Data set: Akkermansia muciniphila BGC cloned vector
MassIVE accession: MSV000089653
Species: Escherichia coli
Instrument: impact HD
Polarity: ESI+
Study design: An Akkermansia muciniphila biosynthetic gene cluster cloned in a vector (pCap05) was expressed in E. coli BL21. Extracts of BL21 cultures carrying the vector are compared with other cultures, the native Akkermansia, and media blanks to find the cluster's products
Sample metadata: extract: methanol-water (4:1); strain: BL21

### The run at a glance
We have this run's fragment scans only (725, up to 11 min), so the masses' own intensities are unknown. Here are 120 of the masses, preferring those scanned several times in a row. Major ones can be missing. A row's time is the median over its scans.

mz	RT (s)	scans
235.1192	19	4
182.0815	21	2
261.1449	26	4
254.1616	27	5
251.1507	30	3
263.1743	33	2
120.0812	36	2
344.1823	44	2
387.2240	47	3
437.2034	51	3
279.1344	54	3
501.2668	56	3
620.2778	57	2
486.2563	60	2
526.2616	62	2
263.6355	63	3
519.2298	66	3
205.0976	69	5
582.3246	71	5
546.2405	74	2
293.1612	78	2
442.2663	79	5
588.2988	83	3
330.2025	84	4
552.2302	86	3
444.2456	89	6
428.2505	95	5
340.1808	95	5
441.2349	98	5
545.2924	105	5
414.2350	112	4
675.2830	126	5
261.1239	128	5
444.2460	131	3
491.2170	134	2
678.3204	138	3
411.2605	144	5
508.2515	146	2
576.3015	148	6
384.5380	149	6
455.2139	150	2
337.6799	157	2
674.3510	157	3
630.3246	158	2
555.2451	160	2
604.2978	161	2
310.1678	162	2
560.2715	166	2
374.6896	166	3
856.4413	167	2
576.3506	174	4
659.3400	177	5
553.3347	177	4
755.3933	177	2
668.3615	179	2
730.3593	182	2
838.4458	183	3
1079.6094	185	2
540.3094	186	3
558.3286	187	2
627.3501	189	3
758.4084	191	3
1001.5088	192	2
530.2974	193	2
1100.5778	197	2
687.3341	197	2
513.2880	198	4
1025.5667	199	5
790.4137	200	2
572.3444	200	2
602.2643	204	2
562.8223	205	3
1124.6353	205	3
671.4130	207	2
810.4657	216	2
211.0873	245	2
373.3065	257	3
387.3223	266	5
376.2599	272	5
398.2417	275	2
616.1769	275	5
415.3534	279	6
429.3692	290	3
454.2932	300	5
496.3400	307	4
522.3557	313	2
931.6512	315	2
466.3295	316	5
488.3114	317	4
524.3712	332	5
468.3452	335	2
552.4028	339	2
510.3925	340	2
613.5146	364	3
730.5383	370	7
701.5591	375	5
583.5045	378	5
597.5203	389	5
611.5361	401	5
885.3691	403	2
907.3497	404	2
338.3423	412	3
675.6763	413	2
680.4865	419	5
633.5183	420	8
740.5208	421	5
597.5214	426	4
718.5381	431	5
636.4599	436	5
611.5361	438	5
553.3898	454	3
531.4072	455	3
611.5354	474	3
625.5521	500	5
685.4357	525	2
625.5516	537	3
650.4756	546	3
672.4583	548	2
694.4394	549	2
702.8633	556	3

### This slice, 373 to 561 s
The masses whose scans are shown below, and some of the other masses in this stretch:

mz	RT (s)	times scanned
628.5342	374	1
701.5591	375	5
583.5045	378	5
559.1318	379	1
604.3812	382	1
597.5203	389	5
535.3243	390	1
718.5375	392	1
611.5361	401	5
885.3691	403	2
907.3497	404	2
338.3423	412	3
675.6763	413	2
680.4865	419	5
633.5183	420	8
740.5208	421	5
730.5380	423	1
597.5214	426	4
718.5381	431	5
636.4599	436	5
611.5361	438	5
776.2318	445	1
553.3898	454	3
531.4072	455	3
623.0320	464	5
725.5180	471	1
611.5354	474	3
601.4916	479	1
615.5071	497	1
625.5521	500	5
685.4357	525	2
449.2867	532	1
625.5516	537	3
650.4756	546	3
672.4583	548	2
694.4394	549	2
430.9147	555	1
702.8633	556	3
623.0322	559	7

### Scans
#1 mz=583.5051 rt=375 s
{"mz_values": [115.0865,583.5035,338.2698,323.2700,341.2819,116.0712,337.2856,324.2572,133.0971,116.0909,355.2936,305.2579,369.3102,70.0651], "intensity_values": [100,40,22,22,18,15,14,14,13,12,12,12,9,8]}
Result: Tentatively 5-amino-2-(7-heptadecanoyloxydodecanoylamino)pentanoic acid, CCCCCCCCCCCCCCCCC(=O)OC(CCCCC)CCCCCC(=O)NC(CCCN)C(=O)O or a related isomer (C34H66N2O5, [M+H]+). Likely class: Carboxylic acids and derivatives.
Peak formulas, by exact mass:
  m/z 583.5035 C34H67N2O5+ (precursor)
  m/z 341.2819 C19H37N2O3+
  m/z 338.2698 C20H36NO3+
  m/z 337.2856 C20H37N2O2+
  m/z 323.2700 C19H35N2O2+
  m/z 133.0971 C5H13N2O2+
  m/z 116.0712 C5H10NO2+
  m/z 115.0865 C5H11N2O+
  m/z 70.0651 C4H8N+

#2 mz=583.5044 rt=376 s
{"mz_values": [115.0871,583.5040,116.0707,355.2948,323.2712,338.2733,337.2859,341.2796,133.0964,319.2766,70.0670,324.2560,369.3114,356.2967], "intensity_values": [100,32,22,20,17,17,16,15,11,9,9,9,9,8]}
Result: Tentatively 5-amino-2-(7-heptadecanoyloxydodecanoylamino)pentanoic acid, CCCCCCCCCCCCCCCCC(=O)OC(CCCCC)CCCCCC(=O)NC(CCCN)C(=O)O or a related isomer (C34H66N2O5, [M+H]+).
Peak formulas, by exact mass:
  m/z 583.5040 C34H67N2O5+ (precursor)
  m/z 369.3114 C21H41N2O3+
  m/z 341.2796 C19H37N2O3+
  m/z 337.2859 C20H37N2O2+
  m/z 323.2712 C19H35N2O2+
  m/z 319.2766 C20H35N2O+
  m/z 116.0707 C5H10NO2+
  m/z 115.0871 C5H11N2O+

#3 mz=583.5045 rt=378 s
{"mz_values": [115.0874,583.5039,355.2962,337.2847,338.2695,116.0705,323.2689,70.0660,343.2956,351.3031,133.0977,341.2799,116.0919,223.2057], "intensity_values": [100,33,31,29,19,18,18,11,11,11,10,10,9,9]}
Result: Likely formula C34H66N2O5 ([M+H]+, ion C34H67N2O5+). Likely class: Carboxylic acids and derivatives.
Chance of each structure for C34H66N2O5 [M+H]+:
  CCCCCCCCCCCCCC(=O)OC(CCCCCCCCCCCC)CC(=O)NC(CCCN)C(=O)O (in silico) (0.08)
  5-amino-2-(8-tridecanoyloxyhexadecanoylamino)pentanoic acid, CCCCCCCCCCCCC(=O)OC(CCCCCCCC)CCCCCCC(=O)NC(CCCN)C(=O)O (0.04)
  5-amino-2-(9-dodecanoyloxyheptadecanoylamino)pentanoic acid, CCCCCCCCCCCC(=O)OC(CCCCCCCC)CCCCCCCC(=O)NC(CCCN)C(=O)O (0.04)
  none of these (0.84)
Peak formulas, by exact mass:
  m/z 583.5039 C34H67N2O5+ (precursor)
  m/z 355.2962 C20H39N2O3+
  m/z 351.3031 C21H39N2O2+
  m/z 343.2956 C19H39N2O3+
  m/z 341.2799 C19H37N2O3+
  m/z 338.2695 C20H36NO3+
  m/z 337.2847 C20H37N2O2+
  m/z 323.2689 C19H35N2O2+
  m/z 223.2057 C15H27O+
  m/z 133.0977 C5H13N2O2+
  m/z 116.0705 C5H10NO2+
  m/z 115.0874 C5H11N2O+
  m/z 70.0660 C4H8N+

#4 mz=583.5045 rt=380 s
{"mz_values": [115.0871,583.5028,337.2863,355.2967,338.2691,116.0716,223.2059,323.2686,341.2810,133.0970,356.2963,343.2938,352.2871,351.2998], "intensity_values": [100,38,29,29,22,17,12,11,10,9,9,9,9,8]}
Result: Likely formula C34H66N2O5 ([M+H]+, ion C34H67N2O5+). Likely class: Carboxylic acids and derivatives.
Chance of each structure for C34H66N2O5 [M+H]+:
  CCCCCCCCCCCCCC(=O)OC(CCCCCCCCCCCC)CC(=O)NC(CCCN)C(=O)O (in silico) (0.08)
  5-amino-2-(8-tridecanoyloxyhexadecanoylamino)pentanoic acid, CCCCCCCCCCCCC(=O)OC(CCCCCCCC)CCCCCCC(=O)NC(CCCN)C(=O)O (0.04)
  5-amino-2-(9-dodecanoyloxyheptadecanoylamino)pentanoic acid, CCCCCCCCCCCC(=O)OC(CCCCCCCC)CCCCCCCC(=O)NC(CCCN)C(=O)O (0.04)
  none of these (0.84)
Peak formulas, by exact mass:
  m/z 583.5028 C34H67N2O5+ (precursor)
  m/z 355.2967 C20H39N2O3+
  m/z 352.2871 C21H38NO3+
  m/z 341.2810 C19H37N2O3+
  m/z 338.2691 C20H36NO3+
  m/z 337.2863 C20H37N2O2+
  m/z 223.2059 C15H27O+
  m/z 133.0970 C5H13N2O2+
  m/z 116.0716 C5H10NO2+
  m/z 115.0871 C5H11N2O+

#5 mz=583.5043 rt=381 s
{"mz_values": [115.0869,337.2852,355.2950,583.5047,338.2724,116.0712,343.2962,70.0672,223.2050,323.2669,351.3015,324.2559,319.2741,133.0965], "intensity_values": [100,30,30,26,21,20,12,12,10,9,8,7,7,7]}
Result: Likely formula C34H66N2O5 ([M+H]+, ion C34H67N2O5+). Likely class: Carboxylic acids and derivatives.
Chance of each structure for C34H66N2O5 [M+H]+:
  CCCCCCCCCCCCCC(=O)OC(CCCCCCCCCCCC)CC(=O)NC(CCCN)C(=O)O (in silico) (0.08)
  5-amino-2-(8-tridecanoyloxyhexadecanoylamino)pentanoic acid, CCCCCCCCCCCCC(=O)OC(CCCCCCCC)CCCCCCC(=O)NC(CCCN)C(=O)O (0.04)
  5-amino-2-(9-dodecanoyloxyheptadecanoylamino)pentanoic acid, CCCCCCCCCCCC(=O)OC(CCCCCCCC)CCCCCCCC(=O)NC(CCCN)C(=O)O (0.04)
  none of these (0.84)
Peak formulas, by exact mass:
  m/z 583.5047 C34H67N2O5+ (precursor)
  m/z 355.2950 C20H39N2O3+
  m/z 351.3015 C21H39N2O2+
  m/z 343.2962 C19H39N2O3+
  m/z 337.2852 C20H37N2O2+
  m/z 319.2741 C20H35N2O+
  m/z 116.0712 C5H10NO2+
  m/z 115.0869 C5H11N2O+

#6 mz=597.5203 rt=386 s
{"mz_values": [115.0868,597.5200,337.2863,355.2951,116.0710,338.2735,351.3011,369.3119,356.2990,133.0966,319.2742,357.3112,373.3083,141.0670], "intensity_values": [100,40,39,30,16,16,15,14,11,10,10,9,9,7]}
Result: Tentatively 5-amino-2-(9-undecanoyloxynonadecanoylamino)pentanoic acid, CCCCCCCCCCC(=O)OC(CCCCCCCCCC)CCCCCCCC(=O)NC(CCCN)C(=O)O or a related isomer (C35H68N2O5, [M+H]+).
Peak formulas, by exact mass:
  m/z 597.5200 C35H69N2O5+ (precursor)
  m/z 373.3083 C20H41N2O4+
  m/z 369.3119 C21H41N2O3+
  m/z 357.3112 C20H41N2O3+
  m/z 355.2951 C20H39N2O3+
  m/z 351.3011 C21H39N2O2+
  m/z 337.2863 C20H37N2O2+
  m/z 319.2742 C20H35N2O+
  m/z 141.0670 C6H9N2O2+
  m/z 133.0966 C5H13N2O2+
  m/z 116.0710 C5H10NO2+
  m/z 115.0868 C5H11N2O+

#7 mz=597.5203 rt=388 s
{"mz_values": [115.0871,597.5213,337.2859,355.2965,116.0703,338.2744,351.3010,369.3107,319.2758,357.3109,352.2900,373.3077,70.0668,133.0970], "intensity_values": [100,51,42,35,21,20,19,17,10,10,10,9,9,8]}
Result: Likely formula C35H68N2O5 ([M+H]+, ion C35H69N2O5+). Likely class: Carboxylic acids and derivatives.
Chance of each structure for C35H68N2O5 [M+H]+:
  CCCCCCCCCCCCC(CC(=O)NC(CCCN)C(=O)O)OC(=O)CCCCCCCCCCCC(C)C (in silico) (0.10)
  CC(C)CCCCCCCCCCCC(=O)OC(CCCCCCCCCC(C)C)CC(=O)NC(CCCN)C(=O)O (in silico) (0.05)
  CCCCCCCCCCCCCCC(=O)OC(CCCCCCC)CCCCCCC(=O)NC(CCCN)C(=O)O (0.03)
  5-amino-2-(9-undecanoyloxynonadecanoylamino)pentanoic acid, CCCCCCCCCCC(=O)OC(CCCCCCCCCC)CCCCCCCC(=O)NC(CCCN)C(=O)O (0.03)
  none of these (0.79)
Peak formulas, by exact mass:
  m/z 597.5213 C35H69N2O5+ (precursor)
  m/z 373.3077 C20H41N2O4+
  m/z 369.3107 C21H41N2O3+
  m/z 357.3109 C20H41N2O3+
  m/z 355.2965 C20H39N2O3+
  m/z 351.3010 C21H39N2O2+
  m/z 337.2859 C20H37N2O2+
  m/z 319.2758 C20H35N2O+
  m/z 133.0970 C5H13N2O2+
  m/z 116.0703 C5H10NO2+
  m/z 115.0871 C5H11N2O+

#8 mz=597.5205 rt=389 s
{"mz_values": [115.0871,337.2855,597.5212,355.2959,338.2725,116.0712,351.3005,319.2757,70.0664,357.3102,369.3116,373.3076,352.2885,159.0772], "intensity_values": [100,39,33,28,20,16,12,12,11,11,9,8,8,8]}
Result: Likely formula C35H68N2O5 ([M+H]+, ion C35H69N2O5+). Likely class: Carboxylic acids and derivatives.
Chance of each structure for C35H68N2O5 [M+H]+:
  CCCCCCCCCCCCC(CC(=O)NC(CCCN)C(=O)O)OC(=O)CCCCCCCCCCCC(C)C (in silico) (0.10)
  CC(C)CCCCCCCCCCCC(=O)OC(CCCCCCCCCC(C)C)CC(=O)NC(CCCN)C(=O)O (in silico) (0.05)
  CCCCCCCCCCCCCCC(=O)OC(CCCCCCC)CCCCCCC(=O)NC(CCCN)C(=O)O (0.03)
  5-amino-2-(9-undecanoyloxynonadecanoylamino)pentanoic acid, CCCCCCCCCCC(=O)OC(CCCCCCCCCC)CCCCCCCC(=O)NC(CCCN)C(=O)O (0.03)
  none of these (0.79)
Peak formulas, by exact mass:
  m/z 597.5212 C35H69N2O5+ (precursor)
  m/z 373.3076 C20H41N2O4+
  m/z 369.3116 C21H41N2O3+
  m/z 355.2959 C20H39N2O3+
  m/z 351.3005 C21H39N2O2+
  m/z 337.2855 C20H37N2O2+
  m/z 319.2757 C20H35N2O+
  m/z 159.0772 C6H11N2O3+
  m/z 116.0712 C5H10NO2+
  m/z 115.0871 C5H11N2O+

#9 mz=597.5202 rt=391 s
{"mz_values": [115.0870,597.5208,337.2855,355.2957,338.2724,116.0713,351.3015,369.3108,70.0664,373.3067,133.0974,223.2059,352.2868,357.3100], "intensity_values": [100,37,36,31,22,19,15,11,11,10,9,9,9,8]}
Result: Likely formula C35H68N2O5 ([M+H]+, ion C35H69N2O5+).
Chance of each structure for C35H68N2O5 [M+H]+:
  CCCCCCCCCCCCC(CC(=O)NC(CCCN)C(=O)O)OC(=O)CCCCCCCCCCCC(C)C (in silico) (0.10)
  CC(C)CCCCCCCCCCCC(=O)OC(CCCCCCCCCC(C)C)CC(=O)NC(CCCN)C(=O)O (in silico) (0.05)
  CCCCCCCCCCCCCCC(=O)OC(CCCCCCC)CCCCCCC(=O)NC(CCCN)C(=O)O (0.03)
  5-amino-2-(9-undecanoyloxynonadecanoylamino)pentanoic acid, CCCCCCCCCCC(=O)OC(CCCCCCCCCC)CCCCCCCC(=O)NC(CCCN)C(=O)O (0.03)
  none of these (0.79)
Peak formulas, by exact mass:
  m/z 597.5208 C35H69N2O5+ (precursor)
  m/z 373.3067 C20H41N2O4+
  m/z 369.3108 C21H41N2O3+
  m/z 355.2957 C20H39N2O3+
  m/z 352.2868 C21H38NO3+
  m/z 351.3015 C21H39N2O2+
  m/z 337.2855 C20H37N2O2+
  m/z 223.2059 C15H27O+
  m/z 133.0974 C5H13N2O2+
  m/z 116.0713 C5H10NO2+
  m/z 115.0870 C5H11N2O+

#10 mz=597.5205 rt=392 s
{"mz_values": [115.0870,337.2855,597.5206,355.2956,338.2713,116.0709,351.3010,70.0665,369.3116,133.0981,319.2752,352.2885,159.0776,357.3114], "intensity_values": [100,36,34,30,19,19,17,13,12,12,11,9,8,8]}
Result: Likely formula C35H68N2O5 ([M+H]+, ion C35H69N2O5+).
Chance of each structure for C35H68N2O5 [M+H]+:
  CCCCCCCCCCCCC(CC(=O)NC(CCCN)C(=O)O)OC(=O)CCCCCCCCCCCC(C)C (in silico) (0.10)
  CC(C)CCCCCCCCCCCC(=O)OC(CCCCCCCCCC(C)C)CC(=O)NC(CCCN)C(=O)O (in silico) (0.05)
  CCCCCCCCCCCCCCC(=O)OC(CCCCCCC)CCCCCCC(=O)NC(CCCN)C(=O)O (0.03)
  5-amino-2-(9-undecanoyloxynonadecanoylamino)pentanoic acid, CCCCCCCCCCC(=O)OC(CCCCCCCCCC)CCCCCCCC(=O)NC(CCCN)C(=O)O (0.03)
  none of these (0.79)
Peak formulas, by exact mass:
  m/z 597.5206 C35H69N2O5+ (precursor)
  m/z 369.3116 C21H41N2O3+
  m/z 357.3114 C20H41N2O3+
  m/z 355.2956 C20H39N2O3+
  m/z 351.3010 C21H39N2O2+
  m/z 338.2713 C20H36NO3+
  m/z 337.2855 C20H37N2O2+
  m/z 319.2752 C20H35N2O+
  m/z 159.0776 C6H11N2O3+
  m/z 133.0981 C5H13N2O2+
  m/z 116.0709 C5H10NO2+
  m/z 115.0870 C5H11N2O+

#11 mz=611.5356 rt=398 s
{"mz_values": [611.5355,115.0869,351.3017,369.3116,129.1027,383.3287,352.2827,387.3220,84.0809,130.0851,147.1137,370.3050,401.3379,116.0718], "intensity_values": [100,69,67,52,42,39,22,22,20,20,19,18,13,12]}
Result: Tentatively 5-amino-2-(9-undecanoyloxyicosanoylamino)pentanoic acid, CCCCCCCCCCCC(CCCCCCCC(=O)NC(CCCN)C(=O)O)OC(=O)CCCCCCCCCC or a related isomer (C36H70N2O5, [M+H]+). Likely class: Carboxylic acids and derivatives.
Peak formulas, by exact mass:
  m/z 611.5355 C36H71N2O5+ (precursor)
  m/z 401.3379 C22H45N2O4+
  m/z 387.3220 C21H43N2O4+
  m/z 383.3287 C22H43N2O3+
  m/z 369.3116 C21H41N2O3+
  m/z 351.3017 C21H39N2O2+
  m/z 147.1137 C6H15N2O2+
  m/z 129.1027 C6H13N2O+
  m/z 116.0718 C5H10NO2+
  m/z 115.0869 C5H11N2O+
  m/z 84.0809 C5H10N+

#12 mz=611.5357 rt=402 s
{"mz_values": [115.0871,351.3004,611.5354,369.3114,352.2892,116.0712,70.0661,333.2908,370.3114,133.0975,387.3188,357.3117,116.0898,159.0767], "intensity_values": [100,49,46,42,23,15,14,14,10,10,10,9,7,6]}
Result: Likely formula C36H70N2O5 ([M+H]+, ion C36H71N2O5+). Likely class: Carboxylic acids and derivatives.
Chance of each structure for C36H70N2O5 [M+H]+:
  CCCCCCCCCCCCCC(CC(=O)NC(CCCN)C(=O)O)OC(=O)CCCCCCCCCCCC(C)C (in silico) (0.08)
  CCCCCCCCCCCCCCC(=O)OC(CCCCCCCCCCCCC)CC(=O)NC(CCCN)C(=O)O (in silico) (0.03)
  CC(C)CCCCCCCCCCCC(=O)OC(CCCCCCCCCCC(C)C)CC(=O)NC(CCCN)C(=O)O (in silico) (0.03)
  none of these (0.86)
Peak formulas, by exact mass:
  m/z 611.5354 C36H71N2O5+ (precursor)
  m/z 369.3114 C21H41N2O3+
  m/z 357.3117 C20H41N2O3+
  m/z 351.3004 C21H39N2O2+
  m/z 333.2908 C21H37N2O+
  m/z 159.0767 C6H11N2O3+
  m/z 133.0975 C5H13N2O2+
  m/z 116.0712 C5H10NO2+
  m/z 115.0871 C5H11N2O+
  m/z 70.0661 C4H8N+

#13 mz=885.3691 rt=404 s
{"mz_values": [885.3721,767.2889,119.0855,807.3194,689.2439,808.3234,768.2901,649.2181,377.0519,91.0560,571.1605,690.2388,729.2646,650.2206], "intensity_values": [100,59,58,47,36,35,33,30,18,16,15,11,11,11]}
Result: Tentatively CC(C)(c1ccccc1)c1ccc(OP2(=O)OCC3(CO2)COP(=O)(Oc2ccc(C(C)(C)c4ccccc4)cc2C(C)(C)c2ccccc2)OC3)c(C(C)(C)c2ccccc2)c1 (C53H58O8P2, [M+H]+).
Chance of each structure for C53H58O8P2 [M+H]+:
  CC(C)(c1ccccc1)c1ccc(OP2(=O)OCC3(CO2)COP(=O)(Oc2ccc(C(C)(C)c4ccccc4)cc2C(C)(C)c2ccccc2)OC3)c(C(C)(C)c2ccccc2)c1 (0.53)
  none of these (0.47)
Peak formulas, by exact mass:
  m/z 885.3721 C53H59O8P2+ (precursor)
  m/z 649.2181 C42H34O5P+
  m/z 571.1605 C36H29O3P2+
  m/z 119.0855 C9H11+

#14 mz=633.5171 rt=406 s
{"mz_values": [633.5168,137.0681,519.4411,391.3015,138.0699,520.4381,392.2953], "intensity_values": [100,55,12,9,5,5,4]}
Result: Likely formula C36H70N2O5 ([M+Na]+, ion C36H70N2NaO5+). Likely class: Carboxylic acids and derivatives.
Chance of each structure for C36H70N2O5 [M+Na]+:
  CCCCCCCCCCCCCC(CC(=O)NC(CCCN)C(=O)O)OC(=O)CCCCCCCCCCCC(C)C (in silico) (0.07)
  CC(C)CCCCCCCCCCCC(=O)OC(CCCCCCCCCCC(C)C)CC(=O)NC(CCCN)C(=O)O (in silico) (0.06)
  NAOrn 15:0/16:0, CCCCCCCCCCCCCCC(=O)OC(CCCCCCCC)CCCCCCC(=O)NC(CCCN)C(=O)O (0.04)
  none of these (0.83)
Peak formulas, by exact mass:
  m/z 633.5168 C36H70N2NaO5+ (precursor)
  m/z 520.4381 C32H58NO4+
  m/z 137.0681 C5H10N2NaO+

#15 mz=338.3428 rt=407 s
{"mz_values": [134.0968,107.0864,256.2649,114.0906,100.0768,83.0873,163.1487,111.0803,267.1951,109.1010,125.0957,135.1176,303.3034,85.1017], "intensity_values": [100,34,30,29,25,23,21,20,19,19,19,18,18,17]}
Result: The ion is C22H44NO+.

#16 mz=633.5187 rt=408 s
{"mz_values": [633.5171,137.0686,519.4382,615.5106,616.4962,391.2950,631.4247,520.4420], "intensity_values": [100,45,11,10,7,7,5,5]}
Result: Likely formula C36H70N2O5 ([M+Na]+, ion C36H70N2NaO5+).
Chance of each structure for C36H70N2O5 [M+Na]+:
  CCCCCCCCCCCCCC(CC(=O)NC(CCCN)C(=O)O)OC(=O)CCCCCCCCCCCC(C)C (in silico) (0.07)
  CC(C)CCCCCCCCCCCC(=O)OC(CCCCCCCCCCC(C)C)CC(=O)NC(CCCN)C(=O)O (in silico) (0.06)
  NAOrn 15:0/16:0, CCCCCCCCCCCCCCC(=O)OC(CCCCCCCC)CCCCCCC(=O)NC(CCCN)C(=O)O (0.04)
  none of these (0.83)
Peak formulas, by exact mass:
  m/z 633.5171 C36H70N2NaO5+ (precursor)
  m/z 615.5106 C36H68N2NaO4+ (loss of H2O)
  m/z 519.4382 C31H60NaO4+
  m/z 391.2950 C21H40N2NaO3+
  m/z 137.0686 C5H10N2NaO+

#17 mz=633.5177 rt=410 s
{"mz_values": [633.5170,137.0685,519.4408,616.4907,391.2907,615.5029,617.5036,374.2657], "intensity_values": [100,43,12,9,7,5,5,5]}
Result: Likely formula C36H70N2O5 ([M+Na]+, ion C36H70N2NaO5+). Likely class: Carboxylic acids and derivatives.
Chance of each structure for C36H70N2O5 [M+Na]+:
  CCCCCCCCCCCCCC(CC(=O)NC(CCCN)C(=O)O)OC(=O)CCCCCCCCCCCC(C)C (in silico) (0.07)
  CC(C)CCCCCCCCCCCC(=O)OC(CCCCCCCCCCC(C)C)CC(=O)NC(CCCN)C(=O)O (in silico) (0.06)
  NAOrn 15:0/16:0, CCCCCCCCCCCCCCC(=O)OC(CCCCCCCC)CCCCCCC(=O)NC(CCCN)C(=O)O (0.04)
  none of these (0.83)
Peak formulas, by exact mass:
  m/z 633.5170 C36H70N2NaO5+ (precursor)
  m/z 616.4907 C36H67NNaO5+ (loss of NH3)
  m/z 137.0685 C5H10N2NaO+

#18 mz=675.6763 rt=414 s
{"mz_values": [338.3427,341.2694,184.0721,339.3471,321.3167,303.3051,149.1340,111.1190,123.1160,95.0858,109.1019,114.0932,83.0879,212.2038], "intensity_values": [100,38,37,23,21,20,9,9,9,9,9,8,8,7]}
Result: Possibly a dimer of the ion at 338.3427. Low-mass fragments fit 109.1019 C8H13+, 95.0858 C7H11+. No formula scored well. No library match.

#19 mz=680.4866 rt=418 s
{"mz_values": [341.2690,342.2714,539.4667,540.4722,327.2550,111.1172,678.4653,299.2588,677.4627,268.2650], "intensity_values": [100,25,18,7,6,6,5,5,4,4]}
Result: Losses from the precursor: C2H8NO4P to 539.4667. Low-mass fragments fit 111.1172 C8H15+. No formula scored well. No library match.

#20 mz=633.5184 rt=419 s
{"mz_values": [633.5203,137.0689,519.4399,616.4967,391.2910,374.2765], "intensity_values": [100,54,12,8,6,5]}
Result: Likely (3-(tetradecanoyloxy)hexadecanoyl)lysine, CCCCCCCCCCCCCC(=O)OC(CCCCCCCCCCCCC)CC(=O)NC(CCCCN)C(=O)O or a close isomer (C36H70N2O5, [M+Na]+). Likely class: Carboxylic acids and derivatives. This ion alone may not settle the call.
Peak formulas, by exact mass:
  m/z 633.5203 C36H70N2NaO5+ (precursor)
  m/z 137.0689 C5H10N2NaO+

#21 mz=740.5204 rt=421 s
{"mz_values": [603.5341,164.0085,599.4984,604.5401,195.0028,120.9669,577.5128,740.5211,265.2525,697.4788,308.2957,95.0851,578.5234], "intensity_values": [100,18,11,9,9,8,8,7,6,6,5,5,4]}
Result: Likely the lipid PE 34:1 (C39H76NO8P, [M+Na]+). This ion alone may not settle the call.
Peak formulas, by exact mass:
  m/z 740.5211 C39H76NNaO8P+ (precursor)
  m/z 697.4788 C37H71NaO8P+ (loss of C2H5N)
  m/z 603.5341 C37H72NaO4+
  m/z 308.2957 C20H38NO+
  m/z 265.2525 C18H33O+
  m/z 195.0028 C3H9NaO6P+
  m/z 164.0085 C2H8NNaO4P+
  m/z 95.0851 C7H11+

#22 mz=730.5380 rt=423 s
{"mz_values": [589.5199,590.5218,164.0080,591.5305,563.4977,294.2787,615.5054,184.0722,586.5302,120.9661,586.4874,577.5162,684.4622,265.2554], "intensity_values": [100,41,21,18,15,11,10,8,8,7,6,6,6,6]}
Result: The ion is C40H77NO8P+.
Peak formulas, by exact mass:
  m/z 589.5199 C38H69O4+
  m/z 586.4874 C37H64NO4+
  m/z 294.2787 C19H36NO+

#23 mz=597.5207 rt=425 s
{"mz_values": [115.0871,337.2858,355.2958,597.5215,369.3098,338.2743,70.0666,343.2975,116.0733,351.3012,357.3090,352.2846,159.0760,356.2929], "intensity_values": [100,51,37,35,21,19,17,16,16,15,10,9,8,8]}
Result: Likely formula C35H68N2O5 ([M+H]+, ion C35H69N2O5+). Likely class: Carboxylic acids and derivatives.
Chance of each structure for C35H68N2O5 [M+H]+:
  CCCCCCCCCCCCC(CC(=O)NC(CCCN)C(=O)O)OC(=O)CCCCCCCCCCCC(C)C (in silico) (0.10)
  CC(C)CCCCCCCCCCCC(=O)OC(CCCCCCCCCC(C)C)CC(=O)NC(CCCN)C(=O)O (in silico) (0.05)
  CCCCCCCCCCCCCCC(=O)OC(CCCCCCC)CCCCCCC(=O)NC(CCCN)C(=O)O (0.03)
  5-amino-2-(9-undecanoyloxynonadecanoylamino)pentanoic acid, CCCCCCCCCCC(=O)OC(CCCCCCCCCC)CCCCCCCC(=O)NC(CCCN)C(=O)O (0.03)
  none of these (0.79)
Peak formulas, by exact mass:
  m/z 597.5215 C35H69N2O5+ (precursor)
  m/z 355.2958 C20H39N2O3+
  m/z 352.2846 C21H38NO3+
  m/z 351.3012 C21H39N2O2+
  m/z 343.2975 C19H39N2O3+
  m/z 337.2858 C20H37N2O2+
  m/z 159.0760 C6H11N2O3+
  m/z 115.0871 C5H11N2O+

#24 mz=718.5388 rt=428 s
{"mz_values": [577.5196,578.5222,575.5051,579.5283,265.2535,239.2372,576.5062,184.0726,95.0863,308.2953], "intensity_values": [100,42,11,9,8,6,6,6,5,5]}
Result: The ion is C39H77NO8P+. Likely class: Glycerophospholipids.
Peak formulas, by exact mass:
  m/z 577.5196 C37H69O4+
  m/z 575.5051 C37H67O4+
  m/z 308.2953 C20H38NO+
  m/z 265.2535 C18H33O+
  m/z 239.2372 C16H31O+
  m/z 95.0863 C7H11+

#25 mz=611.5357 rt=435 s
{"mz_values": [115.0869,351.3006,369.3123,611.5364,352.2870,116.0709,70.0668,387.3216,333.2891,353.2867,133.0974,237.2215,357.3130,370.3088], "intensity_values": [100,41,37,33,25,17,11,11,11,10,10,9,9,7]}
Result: Likely formula C36H70N2O5 ([M+H]+, ion C36H71N2O5+).
Chance of each structure for C36H70N2O5 [M+H]+:
  CCCCCCCCCCCCCC(CC(=O)NC(CCCN)C(=O)O)OC(=O)CCCCCCCCCCCC(C)C (in silico) (0.08)
  CCCCCCCCCCCCCCC(=O)OC(CCCCCCCCCCCCC)CC(=O)NC(CCCN)C(=O)O (in silico) (0.03)
  CC(C)CCCCCCCCCCCC(=O)OC(CCCCCCCCCCC(C)C)CC(=O)NC(CCCN)C(=O)O (in silico) (0.03)
  none of these (0.86)
Peak formulas, by exact mass:
  m/z 611.5364 C36H71N2O5+ (precursor)
  m/z 387.3216 C21H43N2O4+
  m/z 369.3123 C21H41N2O3+
  m/z 357.3130 C20H41N2O3+
  m/z 352.2870 C21H38NO3+
  m/z 351.3006 C21H39N2O2+
  m/z 237.2215 C16H29O+
  m/z 133.0974 C5H13N2O2+
  m/z 116.0709 C5H10NO2+
  m/z 115.0869 C5H11N2O+

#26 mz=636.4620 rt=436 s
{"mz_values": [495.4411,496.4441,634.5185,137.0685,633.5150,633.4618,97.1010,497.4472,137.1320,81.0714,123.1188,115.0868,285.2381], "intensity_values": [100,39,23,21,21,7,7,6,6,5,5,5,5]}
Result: Level 3: PE 28:0 | C33H66NO8P | [M+H]+.
Peak formulas, by exact mass:
  m/z 495.4411 C31H59O4+
  m/z 137.1320 C10H17+
  m/z 97.1010 C7H13+

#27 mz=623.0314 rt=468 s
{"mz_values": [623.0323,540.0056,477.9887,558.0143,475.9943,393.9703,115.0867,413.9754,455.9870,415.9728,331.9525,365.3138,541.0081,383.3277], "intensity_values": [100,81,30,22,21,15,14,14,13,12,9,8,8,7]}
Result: Low-mass fragments fit 115.0867 C5H11N2O+. No formula scored well. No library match.

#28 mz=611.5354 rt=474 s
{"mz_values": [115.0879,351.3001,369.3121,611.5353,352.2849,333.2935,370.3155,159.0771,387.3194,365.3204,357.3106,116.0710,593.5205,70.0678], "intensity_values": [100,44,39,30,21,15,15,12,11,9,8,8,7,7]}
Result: Ion formula probably C36H71N2O5+. This spectrum alone may not be enough to confirm it.
Chance of each structure for C36H70N2O5 [M+H]+:
  CCCCCCCCCCCCCCCC(=O)OC(CCCCCCC)CCCCCCC(=O)NC(CCCN)C(=O)O (0.06)
  CCCCCCCCCCCCCCCC(=O)OC(CCCCCCCCCCCC)CC(=O)NC(CCCN)C(=O)O (in silico) (0.04)
  none of these (0.90)
Peak formulas, by exact mass:
  m/z 611.5353 C36H71N2O5+ (precursor)
  m/z 369.3121 C21H41N2O3+
  m/z 357.3106 C20H41N2O3+
  m/z 352.2849 C21H38NO3+
  m/z 351.3001 C21H39N2O2+
  m/z 159.0771 C6H11N2O3+
  m/z 116.0710 C5H10NO2+
  m/z 115.0879 C5H11N2O+

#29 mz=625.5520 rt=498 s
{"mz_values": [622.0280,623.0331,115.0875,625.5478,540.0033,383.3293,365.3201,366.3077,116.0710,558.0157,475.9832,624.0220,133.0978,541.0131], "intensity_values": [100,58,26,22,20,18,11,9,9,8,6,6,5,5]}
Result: The ion is C37H73N2O5+. Some main peaks are unassigned, so the spectrum may be mixed.

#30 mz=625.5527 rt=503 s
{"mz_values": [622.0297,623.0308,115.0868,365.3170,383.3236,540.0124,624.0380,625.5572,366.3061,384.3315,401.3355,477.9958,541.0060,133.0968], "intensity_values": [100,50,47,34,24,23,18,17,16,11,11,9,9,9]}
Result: The ion is C37H73N2O5+. Some main peaks are unassigned, so the spectrum may be mixed.

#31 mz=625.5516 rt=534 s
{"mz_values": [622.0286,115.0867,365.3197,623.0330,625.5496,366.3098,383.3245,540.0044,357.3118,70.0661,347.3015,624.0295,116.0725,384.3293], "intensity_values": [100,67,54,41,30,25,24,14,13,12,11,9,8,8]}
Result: The ion is C37H73N2O5+.

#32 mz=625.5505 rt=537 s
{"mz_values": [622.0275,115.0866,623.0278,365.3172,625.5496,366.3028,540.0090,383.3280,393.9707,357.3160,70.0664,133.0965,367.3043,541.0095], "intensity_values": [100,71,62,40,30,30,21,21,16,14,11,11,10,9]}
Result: The ion is C37H73N2O5+. Some main peaks are unassigned, so the spectrum may be mixed.

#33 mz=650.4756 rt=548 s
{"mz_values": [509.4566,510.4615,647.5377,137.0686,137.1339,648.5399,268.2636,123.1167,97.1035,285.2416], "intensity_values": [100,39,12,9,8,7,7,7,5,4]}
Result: Fragments are those of a phosphatidylethanolamine. Mass fits PE 29:0, C34H68NO8P, as [M+H]+. Only the total of carbons and double bonds is known.
Peak formulas, by exact mass:
  m/z 509.4566 C32H61O4+
  m/z 268.2636 C17H34NO+
  m/z 123.1167 C9H15+

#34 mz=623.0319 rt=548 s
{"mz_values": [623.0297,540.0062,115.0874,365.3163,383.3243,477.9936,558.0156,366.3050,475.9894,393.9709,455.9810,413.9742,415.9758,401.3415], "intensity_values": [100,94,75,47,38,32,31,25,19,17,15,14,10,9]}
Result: Low-mass fragments fit 115.0874 C5H11N2O+. No formula scored well. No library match.

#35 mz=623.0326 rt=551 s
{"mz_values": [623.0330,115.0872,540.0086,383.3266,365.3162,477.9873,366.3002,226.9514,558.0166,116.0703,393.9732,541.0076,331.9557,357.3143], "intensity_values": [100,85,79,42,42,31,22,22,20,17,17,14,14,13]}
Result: Low-mass fragments fit 116.0703 C5H10NO2+, 115.0872 C5H11N2O+. No formula scored well. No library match.

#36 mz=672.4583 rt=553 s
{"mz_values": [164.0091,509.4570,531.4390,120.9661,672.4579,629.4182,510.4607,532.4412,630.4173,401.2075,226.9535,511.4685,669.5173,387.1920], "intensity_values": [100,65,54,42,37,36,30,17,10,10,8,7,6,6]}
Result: Elutes with scan 33, and the two masses fit one molecule, C34H68NO8P, as [M+H]+ there and [M+Na]+ here. So this ion is probably C34H68NNaO8P+.
Peak formulas, by exact mass:
  m/z 672.4579 C34H68NNaO8P+ (precursor)
  m/z 629.4182 C32H63NaO8P+ (loss of C2H5N)
  m/z 531.4390 C32H60NaO4+
  m/z 401.2075 C18H35NaO6P+
  m/z 387.1920 C17H33NaO6P+
  m/z 164.0091 C2H8NNaO4P+

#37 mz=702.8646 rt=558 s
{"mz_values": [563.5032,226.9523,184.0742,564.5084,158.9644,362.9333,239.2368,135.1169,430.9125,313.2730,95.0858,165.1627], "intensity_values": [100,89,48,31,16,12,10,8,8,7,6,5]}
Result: Low-mass fragments fit 135.1169 C10H15+, 95.0858 C7H11+. No formula scored well. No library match.

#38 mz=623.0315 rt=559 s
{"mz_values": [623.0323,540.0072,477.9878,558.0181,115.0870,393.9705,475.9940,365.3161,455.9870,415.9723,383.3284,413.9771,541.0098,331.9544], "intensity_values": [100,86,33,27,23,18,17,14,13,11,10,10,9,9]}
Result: Low-mass fragments fit 115.0870 C5H11N2O+. No formula scored well. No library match.

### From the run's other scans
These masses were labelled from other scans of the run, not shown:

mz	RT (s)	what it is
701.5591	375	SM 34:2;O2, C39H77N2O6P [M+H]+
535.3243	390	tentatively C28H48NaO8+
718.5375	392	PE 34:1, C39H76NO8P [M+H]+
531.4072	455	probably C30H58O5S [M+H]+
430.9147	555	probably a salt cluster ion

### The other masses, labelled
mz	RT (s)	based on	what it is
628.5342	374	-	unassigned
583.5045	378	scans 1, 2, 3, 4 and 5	tentatively 5-amino-2-(7-heptadecanoyloxydodecanoylamino)pentanoic acid or an isomer, C34H66N2O5 [M+H]+
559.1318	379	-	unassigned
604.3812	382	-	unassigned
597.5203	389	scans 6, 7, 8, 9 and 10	tentatively 5-amino-2-(9-undecanoyloxynonadecanoylamino)pentanoic acid or an isomer, C35H68N2O5 [M+H]+
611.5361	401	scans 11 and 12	tentatively 5-amino-2-(9-undecanoyloxyicosanoylamino)pentanoic acid or an isomer, C36H70N2O5 [M+H]+
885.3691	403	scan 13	tentatively CC(C)(c1ccccc1)c1ccc(OP2(=O)OCC3(CO2)COP(=O)(Oc2ccc(C(C)(C)c4ccccc4)cc2C(C)(C)c2ccccc2)OC3)c(C(C)(C)c2ccccc2)c1, C53H58O8P2 [M+H]+, usually a lab contaminant
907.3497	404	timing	probably [M+Na]+ of the molecule that gives 885.3691 (C53H58O8P2), usually a lab contaminant
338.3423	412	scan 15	probably C22H44NO+
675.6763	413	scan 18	unassigned
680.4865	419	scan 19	unassigned
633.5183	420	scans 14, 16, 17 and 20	likely (3-(tetradecanoyloxy)hexadecanoyl)lysine or an isomer, C36H70N2O5 [M+Na]+
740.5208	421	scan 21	likely PE 34:1, C39H76NO8P [M+Na]+
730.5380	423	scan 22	C40H77NO8P+
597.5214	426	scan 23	probably C35H68N2O5 [M+H]+
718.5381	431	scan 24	C39H77NO8P+
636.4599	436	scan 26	PE 28:0, C33H66NO8P [M+H]+
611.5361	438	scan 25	probably C36H70N2O5 [M+H]+
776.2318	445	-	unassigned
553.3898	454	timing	probably [M+Na]+ of the molecule that gives 531.4072 (C30H58O5S)
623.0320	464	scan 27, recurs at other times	unassigned (perhaps background, or a peak's tail)
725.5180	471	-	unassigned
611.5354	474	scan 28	tentatively C36H71N2O5+
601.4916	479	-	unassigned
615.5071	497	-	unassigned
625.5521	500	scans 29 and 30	probably C37H73N2O5+ (the spectrum may be mixed)
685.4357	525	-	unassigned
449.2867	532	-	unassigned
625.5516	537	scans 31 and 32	probably C37H73N2O5+
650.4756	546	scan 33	PE 29:0, C34H68NO8P [M+H]+
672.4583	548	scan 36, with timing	probably [M+Na]+ of the molecule that gives 650.4756 (PE 29:0)
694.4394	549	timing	probably [M+2Na-H]+ of the molecule that gives 650.4756 (PE 29:0)
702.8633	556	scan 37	unassigned
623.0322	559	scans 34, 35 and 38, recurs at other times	unassigned (perhaps background, or a peak's tail)

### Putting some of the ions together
- At 403 s, 2 masses probably come from one molecule, tentatively CC(C)(c1ccccc1)c1ccc(OP2(=O)OCC3(CO2)COP(=O)(Oc2ccc(C(C)(C)c4ccccc4)cc2C(C)(C)c2ccccc2)OC3)c(C(C)(C)c2ccccc2)c1 (C53H58O8P2), usually a lab contaminant: 885.3691 [M+H]+ and 907.3497 [M+Na]+.
- At 455 s, 2 masses probably come from one molecule, C30H58O5S: 531.4072 [M+H]+ and 553.3898 [M+Na]+.
- At 546 s, 3 masses probably come from one molecule, PE 29:0 (C34H68NO8P): 650.4756 [M+H]+, 672.4583 [M+Na]+ and 694.4394 [M+2Na-H]+.